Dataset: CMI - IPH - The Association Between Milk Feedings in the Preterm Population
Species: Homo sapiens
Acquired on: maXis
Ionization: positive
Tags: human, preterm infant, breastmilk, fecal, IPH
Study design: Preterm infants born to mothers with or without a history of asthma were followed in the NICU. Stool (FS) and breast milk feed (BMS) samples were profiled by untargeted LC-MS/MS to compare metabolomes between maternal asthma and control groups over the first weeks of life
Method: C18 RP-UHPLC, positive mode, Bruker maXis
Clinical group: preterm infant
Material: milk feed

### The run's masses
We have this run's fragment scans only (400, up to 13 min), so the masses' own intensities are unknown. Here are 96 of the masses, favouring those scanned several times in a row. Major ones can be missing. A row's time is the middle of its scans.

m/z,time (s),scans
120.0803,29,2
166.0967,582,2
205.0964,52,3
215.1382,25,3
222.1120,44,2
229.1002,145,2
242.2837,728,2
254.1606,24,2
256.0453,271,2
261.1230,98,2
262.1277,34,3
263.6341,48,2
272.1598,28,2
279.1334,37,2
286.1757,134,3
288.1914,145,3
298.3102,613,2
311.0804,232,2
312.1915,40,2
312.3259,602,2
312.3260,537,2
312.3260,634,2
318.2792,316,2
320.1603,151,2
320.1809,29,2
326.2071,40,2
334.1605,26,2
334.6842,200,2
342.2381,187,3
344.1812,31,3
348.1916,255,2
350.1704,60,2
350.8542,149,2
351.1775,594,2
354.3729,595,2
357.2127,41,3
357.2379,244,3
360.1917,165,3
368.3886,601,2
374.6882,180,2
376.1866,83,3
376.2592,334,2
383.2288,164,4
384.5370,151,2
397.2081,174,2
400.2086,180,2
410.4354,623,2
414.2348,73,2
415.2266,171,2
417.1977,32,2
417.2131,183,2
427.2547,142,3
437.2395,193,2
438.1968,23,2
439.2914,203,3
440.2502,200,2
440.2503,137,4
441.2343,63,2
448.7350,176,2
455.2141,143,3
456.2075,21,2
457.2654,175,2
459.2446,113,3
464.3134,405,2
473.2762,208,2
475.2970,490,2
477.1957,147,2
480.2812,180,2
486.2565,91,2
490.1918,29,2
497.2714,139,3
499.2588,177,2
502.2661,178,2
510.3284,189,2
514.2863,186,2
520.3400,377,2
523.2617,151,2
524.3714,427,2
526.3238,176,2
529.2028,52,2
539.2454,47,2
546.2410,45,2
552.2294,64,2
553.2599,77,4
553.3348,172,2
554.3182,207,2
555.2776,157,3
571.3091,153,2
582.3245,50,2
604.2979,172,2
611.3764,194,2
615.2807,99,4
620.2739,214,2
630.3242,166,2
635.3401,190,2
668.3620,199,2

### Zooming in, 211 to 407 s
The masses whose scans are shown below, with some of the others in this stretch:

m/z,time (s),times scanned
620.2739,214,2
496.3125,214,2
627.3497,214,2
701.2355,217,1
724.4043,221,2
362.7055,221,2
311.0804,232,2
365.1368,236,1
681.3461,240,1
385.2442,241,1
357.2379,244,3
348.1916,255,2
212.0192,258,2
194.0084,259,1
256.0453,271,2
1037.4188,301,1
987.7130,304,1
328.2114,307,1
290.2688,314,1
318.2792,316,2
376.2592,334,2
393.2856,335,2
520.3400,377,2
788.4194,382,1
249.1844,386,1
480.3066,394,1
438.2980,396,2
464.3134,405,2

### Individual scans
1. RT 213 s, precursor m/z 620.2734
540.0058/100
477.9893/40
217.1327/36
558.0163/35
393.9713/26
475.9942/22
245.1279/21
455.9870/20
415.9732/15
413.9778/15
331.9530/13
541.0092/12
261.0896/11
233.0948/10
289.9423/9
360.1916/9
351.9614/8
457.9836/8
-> Likely formula C29H41N5O8S ([M+H]+, ion C29H42N5O8S+). Much of the strong signal is not assigned to this ion.

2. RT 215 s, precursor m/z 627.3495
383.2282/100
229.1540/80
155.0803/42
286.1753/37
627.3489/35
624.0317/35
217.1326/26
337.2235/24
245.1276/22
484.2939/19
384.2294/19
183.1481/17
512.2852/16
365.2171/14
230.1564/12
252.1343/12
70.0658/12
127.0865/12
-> Tentatively Isoleucine, L-prolyl-phenylalanyl-prolylglycyl-prolyl-, CCC(C)C(NC(=O)C1CCCN1C(=O)CNC(=O)C1CCCN1C(=O)C(Cc1ccccc1)NC(=O)C1CCCN1)C(=O)O or a related isomer (C32H46N6O7, [M+H]+). Estimated probability 0.69. Class: Polypeptides.
Peak formulas, by exact mass: 70.0658 C4H8N+; 127.0865 C6H11N2O+; 155.0803 C7H11N2O2+; 183.1481 C10H19N2O+; 217.1326 C13H17N2O+; 229.1540 C11H21N2O3+; 245.1276 C14H17N2O2+; 252.1343 C12H18N3O3+; 286.1753 C13H24N3O4+; 365.2171 C18H29N4O4+; 383.2282 C18H31N4O5+; 512.2852 C27H38N5O5+; 627.3489 C32H47N6O7+ precursor

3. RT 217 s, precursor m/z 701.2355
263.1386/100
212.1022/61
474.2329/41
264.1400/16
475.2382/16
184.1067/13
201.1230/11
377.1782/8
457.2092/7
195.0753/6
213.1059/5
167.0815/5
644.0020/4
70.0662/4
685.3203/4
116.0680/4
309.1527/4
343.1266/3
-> Candidate ion formulas, none certain: C41H32F3N4O4+ 0.41; C44H31F2N4O3+ 0.38. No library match.

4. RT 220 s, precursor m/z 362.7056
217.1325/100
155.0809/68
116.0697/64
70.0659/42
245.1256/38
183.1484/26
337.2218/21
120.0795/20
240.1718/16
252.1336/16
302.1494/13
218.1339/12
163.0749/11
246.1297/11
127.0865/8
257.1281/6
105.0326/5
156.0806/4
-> Low-mass fragments fit 116.0697 C5H10NO2+, 70.0659 C4H8N+. No formula scored well. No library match.

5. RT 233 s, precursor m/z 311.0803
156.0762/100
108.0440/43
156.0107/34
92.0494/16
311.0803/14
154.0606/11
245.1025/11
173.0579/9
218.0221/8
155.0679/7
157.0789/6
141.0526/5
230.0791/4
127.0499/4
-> [M+H]+ of C12H14N4O4S, probably Sulfadimethoxine, COc1cc(NS(=O)(=O)c2ccc(N)cc2)nc(OC)n1. Estimated probability 0.79. Class: Benzene and substituted derivatives.
Peak formulas, by exact mass: 92.0494 C6H6N+; 108.0440 C6H6NO+; 127.0499 C5H7N2O2+; 154.0606 C6H8N3O2+; 156.0107 C6H6NO2S+; 156.0762 C6H10N3O2+; 218.0221 C6H8N3O4S+; 245.1025 C12H13N4O2+; 311.0803 C12H15N4O4S+ precursor
Ranked candidates for C12H14N4O4S [M+H]+: 0.79 Sulfadimethoxine, COc1cc(NS(=O)(=O)c2ccc(N)cc2)nc(OC)n1; 0.09 sulphamoprine, COc1cc(OC)nc(NS(=O)(=O)c2ccc(N)cc2)n1; 0.05 Sulfadoxine, COc1ncnc(NS(=O)(=O)c2ccc(N)cc2)c1OC; 0.07 other

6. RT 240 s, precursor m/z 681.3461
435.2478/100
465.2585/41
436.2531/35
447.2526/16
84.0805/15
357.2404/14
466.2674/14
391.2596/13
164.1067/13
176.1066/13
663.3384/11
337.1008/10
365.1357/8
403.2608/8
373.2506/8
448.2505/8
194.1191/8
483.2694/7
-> Losses from the precursor: H2O to 663.3384, C12H20O10 to 357.2404. Low-mass fragments fit 84.0805 C5H10N+. No formula scored well. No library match.

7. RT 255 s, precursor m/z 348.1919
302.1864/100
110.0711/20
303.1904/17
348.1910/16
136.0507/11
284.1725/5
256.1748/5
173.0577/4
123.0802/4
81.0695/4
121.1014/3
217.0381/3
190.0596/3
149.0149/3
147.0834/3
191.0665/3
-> Tentative composition C18H26N3O4+. Estimated probability 0.72.
Peak formulas, by exact mass: 110.0711 C5H8N3+; 123.0802 C8H11O+; 136.0507 C6H6N3O+; 302.1864 C17H24N3O2+; 348.1910 C18H26N3O4+ precursor

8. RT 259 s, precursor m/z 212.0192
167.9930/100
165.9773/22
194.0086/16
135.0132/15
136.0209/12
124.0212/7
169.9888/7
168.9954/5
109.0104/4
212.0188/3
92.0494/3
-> Tentatively 2-(1,3-benzothiazol-2-ylsulfanyl)ethanol, OCCSc1nc2ccccc2s1 or a related isomer (C9H9NOS2, [M+H]+). Estimated probability 0.52. Class: Benzothiazoles.
Peak formulas, by exact mass: 109.0104 C6H5S+; 124.0212 C6H6NS+; 135.0132 C7H5NS+•; 136.0209 C7H6NS+; 165.9773 C7H4NS2+; 167.9930 C7H6NS2+; 194.0086 C9H8NS2+; 212.0188 C9H10NOS2+ precursor
Ranked candidates for C9H9NOS2 [M+H]+: 0.42 2-(1,3-benzothiazol-2-ylsulfanyl)ethanol, OCCSc1nc2ccccc2s1; 0.03 1-(1,3-benzothiazol-2-ylsulfanyl)ethanol, CC(O)Sc1nc2ccccc2s1; 0.03 2-(2,1-benzothiazol-3-ylsulfanyl)ethanol, OCCSc1snc2ccccc12; 0.52 other

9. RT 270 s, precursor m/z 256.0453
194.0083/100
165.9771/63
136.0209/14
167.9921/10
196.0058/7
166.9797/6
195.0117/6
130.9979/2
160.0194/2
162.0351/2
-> [M+H]+ of C11H13NO2S2, probably 2-[2-(1,3-benzothiazol-2-ylsulfanyl)ethoxy]ethanol, OCCOCCSc1nc2ccccc2s1. Estimated probability 0.79. Class: Benzothiazoles.
Peak formulas, by exact mass: 136.0209 C7H6NS+; 165.9771 C7H4NS2+; 167.9921 C7H6NS2+; 194.0083 C9H8NS2+
Ranked candidates for C11H13NO2S2 [M+H]+: 0.79 2-[2-(1,3-benzothiazol-2-ylsulfanyl)ethoxy]ethanol, OCCOCCSc1nc2ccccc2s1; 0.21 other

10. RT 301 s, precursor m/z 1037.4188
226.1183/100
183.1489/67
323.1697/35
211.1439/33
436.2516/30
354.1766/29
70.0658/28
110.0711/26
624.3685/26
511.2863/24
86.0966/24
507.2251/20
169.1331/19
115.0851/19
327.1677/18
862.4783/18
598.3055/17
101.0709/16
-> Low-mass fragments fit 115.0851 C5H11N2O+, 101.0709 C4H9N2O+, 86.0966 C5H12N+, 70.0658 C4H8N+. No formula scored well. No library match.

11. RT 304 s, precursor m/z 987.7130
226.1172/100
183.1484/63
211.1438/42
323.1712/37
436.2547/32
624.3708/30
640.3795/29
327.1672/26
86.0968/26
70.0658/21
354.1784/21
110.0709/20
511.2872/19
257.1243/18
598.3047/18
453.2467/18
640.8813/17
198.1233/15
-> Low-mass fragments fit 86.0968 C5H12N+, 70.0658 C4H8N+. No formula scored well. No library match.

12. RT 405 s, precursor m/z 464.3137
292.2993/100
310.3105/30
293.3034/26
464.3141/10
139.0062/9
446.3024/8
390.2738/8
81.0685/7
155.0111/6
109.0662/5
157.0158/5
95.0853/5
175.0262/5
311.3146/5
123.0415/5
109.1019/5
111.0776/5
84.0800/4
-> Likely formula C23H46NO6P ([M+H]+, ion C23H47NO6P+). Estimated probability 0.97. Class: Glycerophospholipids.
Peak formulas, by exact mass: 81.0685 C6H9+; 95.0853 C7H11+; 109.1019 C8H13+; 292.2993 C20H38N+; 310.3105 C20H40NO+; 390.2738 C20H41NO4P+; 446.3024 C23H45NO5P+; 464.3141 C23H47NO6P+ precursor
Ranked candidates for C23H46NO6P [M+H]+: 0.14 CCCCCC=CCC=CCCCCCCCCNCCOP(=O)(O)OCC(O)CO (in silico); 0.86 other

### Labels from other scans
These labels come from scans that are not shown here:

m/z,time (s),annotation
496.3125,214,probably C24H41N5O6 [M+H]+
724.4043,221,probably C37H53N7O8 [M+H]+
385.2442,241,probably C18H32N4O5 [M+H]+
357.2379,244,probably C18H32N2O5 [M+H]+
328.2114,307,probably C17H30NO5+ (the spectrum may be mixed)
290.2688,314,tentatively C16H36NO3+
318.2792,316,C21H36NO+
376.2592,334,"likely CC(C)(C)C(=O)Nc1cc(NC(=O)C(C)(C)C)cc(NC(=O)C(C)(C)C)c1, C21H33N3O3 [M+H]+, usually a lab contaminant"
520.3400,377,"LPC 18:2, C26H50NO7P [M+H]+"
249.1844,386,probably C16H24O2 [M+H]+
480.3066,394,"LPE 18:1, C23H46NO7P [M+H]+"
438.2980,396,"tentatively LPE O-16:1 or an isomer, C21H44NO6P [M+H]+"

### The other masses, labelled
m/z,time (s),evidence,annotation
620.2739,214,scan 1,probably C29H41N5O8S [M+H]+ (the spectrum may be mixed)
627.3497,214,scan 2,"tentatively Isoleucine, L-prolyl-phenylalanyl-prolylglycyl-prolyl- or an isomer, C32H46N6O7 [M+H]+"
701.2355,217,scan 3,unknown
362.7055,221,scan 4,unknown
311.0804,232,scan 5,"likely Sulfadimethoxine, C12H14N4O4S [M+H]+, often an added standard"
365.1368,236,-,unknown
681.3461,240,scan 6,unknown
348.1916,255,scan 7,tentatively C18H26N3O4+
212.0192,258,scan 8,"tentatively 2-(1,3-benzothiazol-2-ylsulfanyl)ethanol or an isomer, C9H9NOS2 [M+H]+, usually a lab contaminant"
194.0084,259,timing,"probably [M+H-H2O]+ of the molecule that gives 212.0192 (tentatively 2-(1,3-benzothiazol-2-ylsulfanyl)ethanol or an isomer), usually a lab contaminant"
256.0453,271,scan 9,"likely 2-[2-(1,3-benzothiazol-2-ylsulfanyl)ethoxy]ethanol, C11H13NO2S2 [M+H]+, usually a lab contaminant"
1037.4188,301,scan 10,unknown
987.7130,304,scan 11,unknown
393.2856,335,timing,"probably [M+NH4]+ of the molecule that gives 376.2592 (C21H33N3O3), usually a lab contaminant"
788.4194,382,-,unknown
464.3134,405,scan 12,probably C23H46NO6P [M+H]+

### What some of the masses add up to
- At 258 s, 2 masses probably come from one molecule, tentatively 2-(1,3-benzothiazol-2-ylsulfanyl)ethanol or an isomer (C9H9NOS2), usually a lab contaminant: 212.0192 [M+H]+ and 194.0084 [M+H-H2O]+.
- At 334 s, 2 masses probably come from one molecule, likely CC(C)(C)C(=O)Nc1cc(NC(=O)C(C)(C)C)cc(NC(=O)C(C)(C)C)c1 (C21H33N3O3), usually a lab contaminant: 376.2592 [M+H]+ and 393.2856 [M+NH4]+.